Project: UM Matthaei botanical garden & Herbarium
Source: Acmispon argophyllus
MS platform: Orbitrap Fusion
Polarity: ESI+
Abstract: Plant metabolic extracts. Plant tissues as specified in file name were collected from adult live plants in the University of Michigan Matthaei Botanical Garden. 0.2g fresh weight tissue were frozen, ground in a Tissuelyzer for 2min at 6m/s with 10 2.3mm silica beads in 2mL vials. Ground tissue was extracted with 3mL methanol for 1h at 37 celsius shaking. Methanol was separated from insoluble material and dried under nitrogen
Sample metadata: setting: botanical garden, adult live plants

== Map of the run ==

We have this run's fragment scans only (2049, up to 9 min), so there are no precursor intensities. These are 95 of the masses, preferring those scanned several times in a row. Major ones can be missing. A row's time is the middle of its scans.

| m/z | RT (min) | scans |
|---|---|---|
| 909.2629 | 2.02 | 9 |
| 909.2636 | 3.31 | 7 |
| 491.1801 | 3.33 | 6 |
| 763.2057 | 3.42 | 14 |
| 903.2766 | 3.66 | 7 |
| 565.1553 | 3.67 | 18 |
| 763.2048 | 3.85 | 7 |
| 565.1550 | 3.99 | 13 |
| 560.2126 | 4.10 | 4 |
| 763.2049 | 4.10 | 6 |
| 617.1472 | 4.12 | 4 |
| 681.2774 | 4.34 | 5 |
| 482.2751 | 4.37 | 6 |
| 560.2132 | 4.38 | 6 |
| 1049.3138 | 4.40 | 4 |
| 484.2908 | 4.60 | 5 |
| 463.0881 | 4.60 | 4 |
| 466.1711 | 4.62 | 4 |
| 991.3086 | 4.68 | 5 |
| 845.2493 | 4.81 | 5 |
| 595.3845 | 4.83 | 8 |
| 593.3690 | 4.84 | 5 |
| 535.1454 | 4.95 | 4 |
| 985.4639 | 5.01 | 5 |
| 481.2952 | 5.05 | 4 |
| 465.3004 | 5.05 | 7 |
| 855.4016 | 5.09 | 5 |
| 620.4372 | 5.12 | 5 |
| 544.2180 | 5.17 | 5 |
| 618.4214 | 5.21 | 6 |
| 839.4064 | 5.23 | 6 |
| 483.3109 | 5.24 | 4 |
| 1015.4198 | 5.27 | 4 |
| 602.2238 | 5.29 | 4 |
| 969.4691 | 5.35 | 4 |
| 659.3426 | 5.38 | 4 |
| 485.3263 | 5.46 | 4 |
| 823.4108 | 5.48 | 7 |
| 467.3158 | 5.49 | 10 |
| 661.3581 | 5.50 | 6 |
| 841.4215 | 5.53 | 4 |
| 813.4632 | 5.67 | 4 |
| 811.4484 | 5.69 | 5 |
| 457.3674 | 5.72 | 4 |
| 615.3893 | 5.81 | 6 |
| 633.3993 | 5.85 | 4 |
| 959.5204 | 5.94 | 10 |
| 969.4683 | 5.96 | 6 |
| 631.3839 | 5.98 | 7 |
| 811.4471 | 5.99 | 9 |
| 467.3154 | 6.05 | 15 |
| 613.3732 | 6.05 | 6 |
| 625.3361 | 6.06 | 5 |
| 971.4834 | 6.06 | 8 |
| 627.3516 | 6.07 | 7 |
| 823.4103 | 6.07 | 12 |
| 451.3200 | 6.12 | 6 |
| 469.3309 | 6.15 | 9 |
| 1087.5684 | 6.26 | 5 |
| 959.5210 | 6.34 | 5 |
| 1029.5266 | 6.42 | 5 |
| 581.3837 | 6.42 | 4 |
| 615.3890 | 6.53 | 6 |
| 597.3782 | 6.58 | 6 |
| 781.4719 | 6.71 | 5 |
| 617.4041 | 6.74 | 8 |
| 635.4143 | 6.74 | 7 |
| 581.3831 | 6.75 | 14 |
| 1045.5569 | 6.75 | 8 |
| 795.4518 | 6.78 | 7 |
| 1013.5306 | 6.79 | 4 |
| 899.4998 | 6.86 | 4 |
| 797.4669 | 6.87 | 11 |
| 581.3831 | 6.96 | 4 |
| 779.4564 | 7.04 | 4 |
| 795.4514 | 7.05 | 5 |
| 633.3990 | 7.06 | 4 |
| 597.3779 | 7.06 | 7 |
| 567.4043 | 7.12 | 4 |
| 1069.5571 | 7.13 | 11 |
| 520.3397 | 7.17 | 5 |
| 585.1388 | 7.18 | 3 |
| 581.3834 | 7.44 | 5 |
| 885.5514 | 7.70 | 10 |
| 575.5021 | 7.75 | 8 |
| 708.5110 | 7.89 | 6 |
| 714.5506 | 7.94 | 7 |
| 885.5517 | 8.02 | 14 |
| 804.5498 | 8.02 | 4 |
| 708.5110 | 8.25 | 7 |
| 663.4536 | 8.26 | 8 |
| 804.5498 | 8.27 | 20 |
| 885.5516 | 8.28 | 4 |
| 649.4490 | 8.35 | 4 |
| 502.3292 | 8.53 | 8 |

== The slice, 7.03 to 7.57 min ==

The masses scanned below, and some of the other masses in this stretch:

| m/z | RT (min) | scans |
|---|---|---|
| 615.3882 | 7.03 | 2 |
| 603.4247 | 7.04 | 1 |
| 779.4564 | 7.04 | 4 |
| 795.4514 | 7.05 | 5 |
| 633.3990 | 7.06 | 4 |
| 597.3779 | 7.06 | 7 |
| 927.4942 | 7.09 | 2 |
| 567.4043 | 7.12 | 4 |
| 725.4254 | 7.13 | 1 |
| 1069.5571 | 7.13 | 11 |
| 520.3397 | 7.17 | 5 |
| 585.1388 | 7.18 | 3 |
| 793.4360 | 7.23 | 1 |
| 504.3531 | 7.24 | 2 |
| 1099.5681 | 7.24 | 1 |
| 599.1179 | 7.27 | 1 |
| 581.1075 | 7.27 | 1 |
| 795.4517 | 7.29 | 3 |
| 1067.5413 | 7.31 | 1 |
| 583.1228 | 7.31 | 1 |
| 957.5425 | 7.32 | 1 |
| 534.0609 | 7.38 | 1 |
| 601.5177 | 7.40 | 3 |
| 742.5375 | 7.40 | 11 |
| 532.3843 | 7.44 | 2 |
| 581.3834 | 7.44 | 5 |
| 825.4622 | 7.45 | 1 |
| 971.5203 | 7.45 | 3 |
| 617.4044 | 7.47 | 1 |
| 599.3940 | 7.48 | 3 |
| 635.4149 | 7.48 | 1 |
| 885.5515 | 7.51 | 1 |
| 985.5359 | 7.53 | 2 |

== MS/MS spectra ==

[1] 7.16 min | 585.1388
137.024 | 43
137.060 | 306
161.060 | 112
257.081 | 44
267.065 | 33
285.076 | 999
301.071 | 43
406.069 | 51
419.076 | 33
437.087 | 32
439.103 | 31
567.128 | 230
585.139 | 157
Ranked ion formulas (unconfirmed): C32H25O11+, score 0.82; C18H30N2NaO18+, score 0.08. Assuming C32H25O11+: assigned product ions: 567.128 C32H23O10+, 301.071 C16H13O6+, 285.076 C16H13O5+, 257.081 C15H13O4+, 161.060 C10H9O2+, 137.060 C8H9O2+, 137.024 C7H5O3+. Losses from the precursor: H2O to 567.128.

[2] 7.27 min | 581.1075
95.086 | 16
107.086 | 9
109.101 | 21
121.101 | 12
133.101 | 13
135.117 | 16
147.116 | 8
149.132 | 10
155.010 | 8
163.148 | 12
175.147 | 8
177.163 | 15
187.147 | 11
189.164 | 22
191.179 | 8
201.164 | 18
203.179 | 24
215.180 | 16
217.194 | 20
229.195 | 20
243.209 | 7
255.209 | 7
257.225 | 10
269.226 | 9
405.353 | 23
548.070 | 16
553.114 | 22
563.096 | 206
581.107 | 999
Ranked ion formulas (unconfirmed): C25H26O14P+, score 0.18. Losses from the precursor: H2O to 563.096, CO to 553.114. Low-mass fragments fit 163.148 C12H19+, 135.117 C10H15+, 133.101 C10H13+, 121.101 C9H13+, 109.101 C8H13+, 95.086 C7H11+.

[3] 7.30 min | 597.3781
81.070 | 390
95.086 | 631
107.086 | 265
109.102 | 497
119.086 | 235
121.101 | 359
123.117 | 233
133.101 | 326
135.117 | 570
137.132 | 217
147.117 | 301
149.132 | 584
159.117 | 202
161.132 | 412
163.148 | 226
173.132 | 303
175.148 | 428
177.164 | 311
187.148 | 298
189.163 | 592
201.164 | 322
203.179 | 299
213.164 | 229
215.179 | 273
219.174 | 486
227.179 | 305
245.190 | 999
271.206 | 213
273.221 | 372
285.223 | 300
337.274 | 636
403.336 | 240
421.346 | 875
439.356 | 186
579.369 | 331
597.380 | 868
Level 3: related to the [M+H]+ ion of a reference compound, CC(=O)OCC1(C)C(OC(C)=O)CCC2(C)CC3CCC4C(=CC(=O)C5C(C)(C)C(OC(C)=O)CCC45C)CC3(C)CC21, with -H2 (-2.0157 Da). Formula C36H52O7, [M+H]+. The formula is firmer than the structure.
Peak assignments:
  597.380 C36H53O7+ (precursor)
  579.369 C36H51O6+ loss of H2O
  421.346 C30H45O+ loss of C6H8O6
  403.336 C30H43+ loss of C6H10O7
  245.190 C17H25O+
  227.179 C17H23+
  219.174 C15H23O+
  215.179 C16H23+
  213.164 C16H21+
  203.179 C15H23+
  201.164 C15H21+
  189.163 C14H21+
  187.148 C14H19+
  177.164 C13H21+
  175.148 C13H19+
  173.132 C13H17+
  163.148 C12H19+
  161.132 C12H17+
  159.117 C12H15+
  147.117 C11H15+
  137.132 C10H17+
  135.117 C10H15+
  133.101 C10H13+
  123.117 C9H15+
  121.101 C9H13+
  119.086 C9H11+
  109.102 C8H13+
  107.086 C8H11+
  95.086 C7H11+
  81.070 C6H9+

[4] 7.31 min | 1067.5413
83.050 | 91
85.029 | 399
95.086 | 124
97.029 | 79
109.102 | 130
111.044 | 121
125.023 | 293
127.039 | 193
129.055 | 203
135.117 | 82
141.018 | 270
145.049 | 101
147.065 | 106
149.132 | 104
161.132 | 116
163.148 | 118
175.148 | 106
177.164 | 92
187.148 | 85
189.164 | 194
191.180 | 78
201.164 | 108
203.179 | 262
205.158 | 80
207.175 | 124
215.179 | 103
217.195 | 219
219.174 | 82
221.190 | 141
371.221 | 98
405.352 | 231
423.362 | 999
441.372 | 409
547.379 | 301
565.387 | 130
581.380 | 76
Best ion formula, uncertain: C54H83O21+.
Peak assignments:
  441.372 C30H49O2+
  423.362 C30H47O+
  405.352 C30H45+
  371.221 C23H31O4+
  221.190 C15H25O+
  219.174 C15H23O+
  217.195 C16H25+
  215.179 C16H23+
  207.175 C14H23O+
  205.158 C14H21O+
  203.179 C15H23+
  201.164 C15H21+
  191.180 C14H23+
  189.164 C14H21+
  187.148 C14H19+
  177.164 C13H21+
  175.148 C13H19+
  163.148 C12H19+
  161.132 C12H17+
  147.065 C6H11O4+
  145.049 C6H9O4+
  141.018 C6H5O4+
  135.117 C10H15+
  129.055 C6H9O3+
  127.039 C6H7O3+
  125.023 C6H5O3+
  111.044 C6H7O2+
  109.102 C8H13+
  97.029 C5H5O2+
  95.086 C7H11+
  85.029 C4H5O2+
  83.050 C5H7O+

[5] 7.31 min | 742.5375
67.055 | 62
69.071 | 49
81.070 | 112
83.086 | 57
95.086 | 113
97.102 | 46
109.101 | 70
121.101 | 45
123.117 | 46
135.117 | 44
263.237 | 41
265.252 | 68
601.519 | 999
phosphatidylethanolamine; PE 36:3; C41H76NO8P; [M+H]+.
Peak assignments:
  601.519 C39H69O4+ loss of C2H8NO4P
  265.252 C18H33O+
  263.237 C18H31O+
  135.117 C10H15+
  123.117 C9H15+
  121.101 C9H13+
  109.101 C8H13+
  97.102 C7H13+
  95.086 C7H11+
  83.086 C6H11+
  81.070 C6H9+
  69.071 C5H9+
  67.055 C5H7+

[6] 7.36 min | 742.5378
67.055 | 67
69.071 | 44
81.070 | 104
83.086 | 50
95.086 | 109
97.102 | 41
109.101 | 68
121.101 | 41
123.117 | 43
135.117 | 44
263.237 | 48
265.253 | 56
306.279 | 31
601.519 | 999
phosphatidylethanolamine; PE 36:3; C41H76NO8P; [M+H]+. Sum composition; the individual chains are not resolved.
Peak assignments:
  601.519 C39H69O4+ loss of C2H8NO4P
  265.253 C18H33O+
  263.237 C18H31O+
  135.117 C10H15+
  123.117 C9H15+
  121.101 C9H13+
  109.101 C8H13+
  97.102 C7H13+
  95.086 C7H11+
  83.086 C6H11+
  81.070 C6H9+
  69.071 C5H9+
  67.055 C5H7+

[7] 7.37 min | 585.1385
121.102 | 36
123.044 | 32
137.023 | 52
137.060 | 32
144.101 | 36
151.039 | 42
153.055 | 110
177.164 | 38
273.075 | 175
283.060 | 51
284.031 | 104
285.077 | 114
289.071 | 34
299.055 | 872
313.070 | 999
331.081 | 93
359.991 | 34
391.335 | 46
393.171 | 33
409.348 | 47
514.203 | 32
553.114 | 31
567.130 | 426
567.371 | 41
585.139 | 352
Best ion formula, uncertain: C32H25O11+.
Peak assignments:
  585.139 C32H25O11+ (precursor)
  567.130 C32H23O10+ loss of H2O
  331.081 C17H15O7+
  313.070 C17H13O6+
  299.055 C16H11O6+
  285.077 C16H13O5+
  284.031 C15H8O6+•
  283.060 C16H11O5+
  273.075 C15H13O5+
  153.055 C8H9O3+
  151.039 C8H7O3+
  137.023 C7H5O3+

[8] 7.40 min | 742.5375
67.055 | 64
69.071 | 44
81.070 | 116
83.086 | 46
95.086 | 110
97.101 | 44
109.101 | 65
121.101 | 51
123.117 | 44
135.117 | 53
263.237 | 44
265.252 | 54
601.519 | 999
PE 36:3, C41H76NO8P, [M+H]+; phosphatidylethanolamine by its class-specific fragments.
Peak assignments:
  601.519 C39H69O4+ loss of C2H8NO4P
  265.252 C18H33O+
  263.237 C18H31O+
  135.117 C10H15+
  123.117 C9H15+
  121.101 C9H13+
  109.101 C8H13+
  97.101 C7H13+
  95.086 C7H11+
  83.086 C6H11+
  81.070 C6H9+
  69.071 C5H9+
  67.055 C5H7+

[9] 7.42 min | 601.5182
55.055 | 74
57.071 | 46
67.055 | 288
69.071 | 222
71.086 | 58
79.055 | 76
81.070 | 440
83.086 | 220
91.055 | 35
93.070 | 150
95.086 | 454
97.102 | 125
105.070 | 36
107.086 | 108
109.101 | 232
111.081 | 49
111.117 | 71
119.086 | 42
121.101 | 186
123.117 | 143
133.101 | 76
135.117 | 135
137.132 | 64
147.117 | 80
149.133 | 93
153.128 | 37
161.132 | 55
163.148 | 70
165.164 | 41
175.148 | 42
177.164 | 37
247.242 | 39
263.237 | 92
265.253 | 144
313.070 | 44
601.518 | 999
Composition C39H69O4+; not identified further. Class: Glycerolipids.
Peak assignments:
  601.518 C39H69O4+ (precursor)
  265.253 C18H33O+
  263.237 C18H31O+
  247.242 C18H31+
  177.164 C13H21+
  175.148 C13H19+
  165.164 C12H21+
  163.148 C12H19+
  161.132 C12H17+
  153.128 C10H17O+
  147.117 C11H15+
  137.132 C10H17+
  135.117 C10H15+
  133.101 C10H13+
  123.117 C9H15+
  121.101 C9H13+
  119.086 C9H11+
  111.117 C8H15+
  111.081 C7H11O+
  109.101 C8H13+
  107.086 C8H11+
  105.070 C8H9+
  97.102 C7H13+
  95.086 C7H11+
  93.070 C7H9+
  91.055 C7H7+
  83.086 C6H11+
  81.070 C6H9+
  79.055 C6H7+
  71.086 C5H11+
  69.071 C5H9+
  67.055 C5H7+
  57.071 C4H9+
  55.055 C4H7+

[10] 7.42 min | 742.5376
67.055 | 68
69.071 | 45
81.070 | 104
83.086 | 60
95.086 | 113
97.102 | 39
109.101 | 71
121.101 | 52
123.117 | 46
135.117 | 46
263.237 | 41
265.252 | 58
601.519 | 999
Lipid: PE 36:3 (C41H76NO8P, [M+H]+).
Peak assignments:
  601.519 C39H69O4+ loss of C2H8NO4P
  265.252 C18H33O+
  263.237 C18H31O+
  135.117 C10H15+
  123.117 C9H15+
  121.101 C9H13+
  109.101 C8H13+
  95.086 C7H11+
  83.086 C6H11+
  81.070 C6H9+
  69.071 C5H9+
  67.055 C5H7+

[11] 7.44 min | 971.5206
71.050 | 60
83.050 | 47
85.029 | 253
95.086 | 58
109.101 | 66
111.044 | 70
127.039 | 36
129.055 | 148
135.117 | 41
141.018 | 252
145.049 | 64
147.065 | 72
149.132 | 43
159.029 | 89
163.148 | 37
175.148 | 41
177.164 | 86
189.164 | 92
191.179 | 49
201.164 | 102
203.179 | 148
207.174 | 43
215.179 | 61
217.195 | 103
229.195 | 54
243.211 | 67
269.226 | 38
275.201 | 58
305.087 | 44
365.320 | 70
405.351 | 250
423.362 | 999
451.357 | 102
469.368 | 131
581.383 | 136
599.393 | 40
Ion C49H79O19+, likely [M+H]+ of C49H78O19; structure open.
Peak assignments:
  599.393 C36H55O7+
  581.383 C36H53O6+
  469.368 C31H49O3+
  451.357 C31H47O2+
  423.362 C30H47O+
  405.351 C30H45+
  365.320 C27H41+
  305.087 C12H17O9+
  275.201 C18H27O2+
  243.211 C18H27+
  229.195 C17H25+
  217.195 C16H25+
  215.179 C16H23+
  207.174 C14H23O+
  203.179 C15H23+
  201.164 C15H21+
  191.179 C14H23+
  189.164 C14H21+
  177.164 C13H21+
  175.148 C13H19+
  159.029 C6H7O5+
  147.065 C6H11O4+
  145.049 C6H9O4+
  141.018 C6H5O4+
  135.117 C10H15+
  129.055 C6H9O3+
  111.044 C6H7O2+
  109.101 C8H13+
  95.086 C7H11+
  85.029 C4H5O2+
  83.050 C5H7O+
  71.050 C4H7O+

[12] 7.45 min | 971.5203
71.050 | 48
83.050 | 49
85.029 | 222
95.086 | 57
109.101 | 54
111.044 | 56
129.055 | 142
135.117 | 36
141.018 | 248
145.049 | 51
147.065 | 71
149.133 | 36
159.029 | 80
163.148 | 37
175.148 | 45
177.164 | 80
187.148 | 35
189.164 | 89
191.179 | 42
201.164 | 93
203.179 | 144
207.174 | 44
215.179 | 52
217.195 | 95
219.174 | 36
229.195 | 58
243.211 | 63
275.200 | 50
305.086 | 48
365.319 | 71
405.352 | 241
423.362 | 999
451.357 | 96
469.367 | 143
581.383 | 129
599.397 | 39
Ion C49H79O19+, likely [M+H]+ of C49H78O19; structure open.
Peak assignments:
  581.383 C36H53O6+
  469.367 C31H49O3+
  451.357 C31H47O2+
  423.362 C30H47O+
  405.352 C30H45+
  365.319 C27H41+
  305.086 C12H17O9+
  275.200 C18H27O2+
  243.211 C18H27+
  229.195 C17H25+
  217.195 C16H25+
  215.179 C16H23+
  207.174 C14H23O+
  203.179 C15H23+
  201.164 C15H21+
  191.179 C14H23+
  189.164 C14H21+
  177.164 C13H21+
  175.148 C13H19+
  159.029 C6H7O5+
  147.065 C6H11O4+
  145.049 C6H9O4+
  141.018 C6H5O4+
  129.055 C6H9O3+
  111.044 C6H7O2+
  109.101 C8H13+
  95.086 C7H11+
  85.029 C4H5O2+
  83.050 C5H7O+
  71.050 C4H7O+

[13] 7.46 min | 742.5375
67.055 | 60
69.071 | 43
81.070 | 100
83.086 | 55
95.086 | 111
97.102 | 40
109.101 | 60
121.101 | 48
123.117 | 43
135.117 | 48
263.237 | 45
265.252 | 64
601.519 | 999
phosphatidylethanolamine; PE 36:3; C41H76NO8P; [M+H]+.
Peak assignments:
  601.519 C39H69O4+ loss of C2H8NO4P
  265.252 C18H33O+
  263.237 C18H31O+
  135.117 C10H15+
  123.117 C9H15+
  121.101 C9H13+
  109.101 C8H13+
  95.086 C7H11+
  83.086 C6H11+
  81.070 C6H9+
  69.071 C5H9+
  67.055 C5H7+

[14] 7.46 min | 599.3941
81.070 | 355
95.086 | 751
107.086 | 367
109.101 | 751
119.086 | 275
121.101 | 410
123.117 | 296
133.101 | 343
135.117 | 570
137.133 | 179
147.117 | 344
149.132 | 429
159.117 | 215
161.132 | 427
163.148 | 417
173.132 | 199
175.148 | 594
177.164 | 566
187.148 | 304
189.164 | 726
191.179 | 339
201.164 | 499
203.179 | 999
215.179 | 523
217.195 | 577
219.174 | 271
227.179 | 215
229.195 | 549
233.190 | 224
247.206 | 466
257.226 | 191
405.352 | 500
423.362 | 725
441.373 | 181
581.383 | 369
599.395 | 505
Composition C36H55O7+; not identified further.
Peak assignments:
  599.395 C36H55O7+ (precursor)
  581.383 C36H53O6+ loss of H2O
  441.373 C30H49O2+ loss of C6H6O5
  423.362 C30H47O+ loss of C6H8O6
  405.352 C30H45+ loss of C6H10O7
  257.226 C19H29+
  247.206 C17H27O+
  233.190 C16H25O+
  229.195 C17H25+
  227.179 C17H23+
  219.174 C15H23O+
  217.195 C16H25+
  215.179 C16H23+
  203.179 C15H23+
  201.164 C15H21+
  191.179 C14H23+
  189.164 C14H21+
  187.148 C14H19+
  177.164 C13H21+
  175.148 C13H19+
  173.132 C13H17+
  163.148 C12H19+
  161.132 C12H17+
  159.117 C12H15+
  147.117 C11H15+
  137.133 C10H17+
  135.117 C10H15+
  133.101 C10H13+
  123.117 C9H15+
  121.101 C9H13+
  119.086 C9H11+
  109.101 C8H13+
  107.086 C8H11+
  95.086 C7H11+
  81.070 C6H9+

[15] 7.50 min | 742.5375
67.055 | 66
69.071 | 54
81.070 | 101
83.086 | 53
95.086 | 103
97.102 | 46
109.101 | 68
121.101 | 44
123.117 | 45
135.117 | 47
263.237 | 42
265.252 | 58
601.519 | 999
Fragments are those of a phosphatidylethanolamine. Mass fits PE 36:3, C41H76NO8P, as [M+H]+.
Peak assignments:
  601.519 C39H69O4+ loss of C2H8NO4P
  265.252 C18H33O+
  263.237 C18H31O+
  135.117 C10H15+
  123.117 C9H15+
  121.101 C9H13+
  109.101 C8H13+
  97.102 C7H13+
  95.086 C7H11+
  83.086 C6H11+
  81.070 C6H9+
  69.071 C5H9+
  67.055 C5H7+

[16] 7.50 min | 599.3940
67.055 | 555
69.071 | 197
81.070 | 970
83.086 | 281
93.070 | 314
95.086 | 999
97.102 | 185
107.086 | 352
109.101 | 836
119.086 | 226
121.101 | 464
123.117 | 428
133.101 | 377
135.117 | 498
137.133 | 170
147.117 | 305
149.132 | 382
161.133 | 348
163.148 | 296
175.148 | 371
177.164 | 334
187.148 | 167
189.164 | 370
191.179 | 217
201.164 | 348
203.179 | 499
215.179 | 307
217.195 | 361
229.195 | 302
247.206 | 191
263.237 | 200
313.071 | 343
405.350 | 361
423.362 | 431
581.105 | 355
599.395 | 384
Composition C36H55O7+; not identified further.
Peak assignments:
  599.395 C36H55O7+ (precursor)
  423.362 C30H47O+ loss of C6H8O6
  313.071 C17H13O6+
  263.237 C18H31O+
  247.206 C17H27O+
  229.195 C17H25+
  217.195 C16H25+
  215.179 C16H23+
  203.179 C15H23+
  201.164 C15H21+
  191.179 C14H23+
  189.164 C14H21+
  187.148 C14H19+
  177.164 C13H21+
  175.148 C13H19+
  163.148 C12H19+
  161.133 C12H17+
  147.117 C11H15+
  137.133 C10H17+
  135.117 C10H15+
  133.101 C10H13+
  123.117 C9H15+
  121.101 C9H13+
  119.086 C9H11+
  109.101 C8H13+
  107.086 C8H11+
  97.102 C7H13+
  95.086 C7H11+
  93.070 C7H9+
  83.086 C6H11+
  81.070 C6H9+
  69.071 C5H9+
  67.055 C5H7+

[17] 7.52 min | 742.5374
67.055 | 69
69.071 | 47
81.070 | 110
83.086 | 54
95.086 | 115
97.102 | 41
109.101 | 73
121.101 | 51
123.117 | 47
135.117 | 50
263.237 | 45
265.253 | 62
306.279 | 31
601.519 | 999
Level 3: PE 36:3 | C41H76NO8P | [M+H]+. Sum composition; the individual chains are not resolved.
Peak assignments:
  601.519 C39H69O4+ loss of C2H8NO4P
  265.253 C18H33O+
  263.237 C18H31O+
  135.117 C10H15+
  123.117 C9H15+
  121.101 C9H13+
  109.101 C8H13+
  97.102 C7H13+
  95.086 C7H11+
  83.086 C6H11+
  81.070 C6H9+
  69.071 C5H9+
  67.055 C5H7+

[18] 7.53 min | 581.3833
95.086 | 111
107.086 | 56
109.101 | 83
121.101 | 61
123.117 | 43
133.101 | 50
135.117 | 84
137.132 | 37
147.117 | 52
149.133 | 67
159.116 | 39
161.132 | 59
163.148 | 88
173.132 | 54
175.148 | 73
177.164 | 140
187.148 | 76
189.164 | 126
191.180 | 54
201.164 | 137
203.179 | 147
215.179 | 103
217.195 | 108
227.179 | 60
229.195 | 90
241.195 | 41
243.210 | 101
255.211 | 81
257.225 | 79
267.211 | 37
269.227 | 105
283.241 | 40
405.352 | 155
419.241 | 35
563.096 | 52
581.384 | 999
Best ion formula, uncertain: C36H53O6+.
Peak assignments:
  581.384 C36H53O6+ (precursor)
  405.352 C30H45+ loss of C6H8O6
  283.241 C21H31+
  269.227 C20H29+
  267.211 C20H27+
  257.225 C19H29+
  255.211 C19H27+
  243.210 C18H27+
  241.195 C18H25+
  229.195 C17H25+
  227.179 C17H23+
  217.195 C16H25+
  215.179 C16H23+
  203.179 C15H23+
  201.164 C15H21+
  191.180 C14H23+
  189.164 C14H21+
  187.148 C14H19+
  177.164 C13H21+
  175.148 C13H19+
  173.132 C13H17+
  163.148 C12H19+
  161.132 C12H17+
  159.116 C12H15+
  147.117 C11H15+
  137.132 C10H17+
  135.117 C10H15+
  133.101 C10H13+
  123.117 C9H15+
  121.101 C9H13+
  109.101 C8H13+
  107.086 C8H11+
  95.086 C7H11+

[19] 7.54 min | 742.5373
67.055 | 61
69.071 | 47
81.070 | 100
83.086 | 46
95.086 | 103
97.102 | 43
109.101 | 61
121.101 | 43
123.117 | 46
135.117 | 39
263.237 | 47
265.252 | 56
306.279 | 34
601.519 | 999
phosphatidylethanolamine; PE 36:3; C41H76NO8P; [M+H]+.
Peak assignments:
  601.519 C39H69O4+ loss of C2H8NO4P
  265.252 C18H33O+
  263.237 C18H31O+
  123.117 C9H15+
  121.101 C9H13+
  109.101 C8H13+
  97.102 C7H13+
  95.086 C7H11+
  83.086 C6H11+
  81.070 C6H9+
  69.071 C5H9+
  67.055 C5H7+

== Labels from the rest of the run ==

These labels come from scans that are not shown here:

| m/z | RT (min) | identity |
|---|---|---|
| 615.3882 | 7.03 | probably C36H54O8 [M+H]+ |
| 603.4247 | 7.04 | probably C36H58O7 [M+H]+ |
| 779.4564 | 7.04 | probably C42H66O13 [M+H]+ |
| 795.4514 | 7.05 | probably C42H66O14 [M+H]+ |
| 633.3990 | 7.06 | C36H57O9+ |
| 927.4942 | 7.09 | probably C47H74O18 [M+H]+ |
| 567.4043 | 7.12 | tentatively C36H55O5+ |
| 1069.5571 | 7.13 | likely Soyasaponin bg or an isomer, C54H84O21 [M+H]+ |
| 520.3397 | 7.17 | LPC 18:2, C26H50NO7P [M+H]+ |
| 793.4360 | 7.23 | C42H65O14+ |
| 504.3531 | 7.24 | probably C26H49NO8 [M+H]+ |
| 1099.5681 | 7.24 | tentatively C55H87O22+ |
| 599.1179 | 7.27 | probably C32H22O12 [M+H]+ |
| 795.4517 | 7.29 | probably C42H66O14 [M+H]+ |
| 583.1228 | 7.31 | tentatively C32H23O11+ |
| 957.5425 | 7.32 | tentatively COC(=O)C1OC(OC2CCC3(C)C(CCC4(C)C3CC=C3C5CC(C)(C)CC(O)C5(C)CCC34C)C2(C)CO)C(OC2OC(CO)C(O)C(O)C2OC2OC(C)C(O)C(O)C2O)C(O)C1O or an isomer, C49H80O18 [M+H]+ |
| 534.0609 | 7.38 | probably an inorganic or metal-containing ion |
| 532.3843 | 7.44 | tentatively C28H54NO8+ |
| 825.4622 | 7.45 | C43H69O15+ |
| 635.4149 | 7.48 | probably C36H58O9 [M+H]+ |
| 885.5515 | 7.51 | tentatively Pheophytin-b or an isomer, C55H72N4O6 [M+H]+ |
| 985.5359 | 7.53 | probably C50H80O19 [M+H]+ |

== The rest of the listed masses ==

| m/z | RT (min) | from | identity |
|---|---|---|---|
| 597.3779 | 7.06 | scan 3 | probably C36H52O7 [M+H]+ |
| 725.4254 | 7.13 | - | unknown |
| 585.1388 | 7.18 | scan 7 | tentatively C32H25O11+ |
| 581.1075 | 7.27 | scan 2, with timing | probably [M+H-H2O]+ of the molecule that gives 599.1179 (C32H22O12) |
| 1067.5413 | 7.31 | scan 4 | tentatively C54H83O21+ |
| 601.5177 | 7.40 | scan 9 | C39H69O4+ |
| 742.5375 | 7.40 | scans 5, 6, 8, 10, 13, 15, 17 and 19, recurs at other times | PE 36:3, C41H76NO8P [M+H]+ (perhaps background, or a peak's tail) |
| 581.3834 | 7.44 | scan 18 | tentatively C36H53O6+ |
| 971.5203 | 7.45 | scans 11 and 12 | probably C49H78O19 [M+H]+ |
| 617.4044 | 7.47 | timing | probably [M+H-H2O]+ of the molecule that gives 635.4149 (C36H58O9) |
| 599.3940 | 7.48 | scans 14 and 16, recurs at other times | C36H55O7+ (perhaps background, or a peak's tail) |

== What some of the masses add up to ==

- At 7.27 min, 2 masses probably come from one molecule, C32H22O12: 599.1179 [M+H]+ and 581.1075 [M+H-H2O]+.
- At 7.48 min, 2 masses probably come from one molecule, C36H58O9: 635.4149 [M+H]+ and 617.4044 [M+H-H2O]+.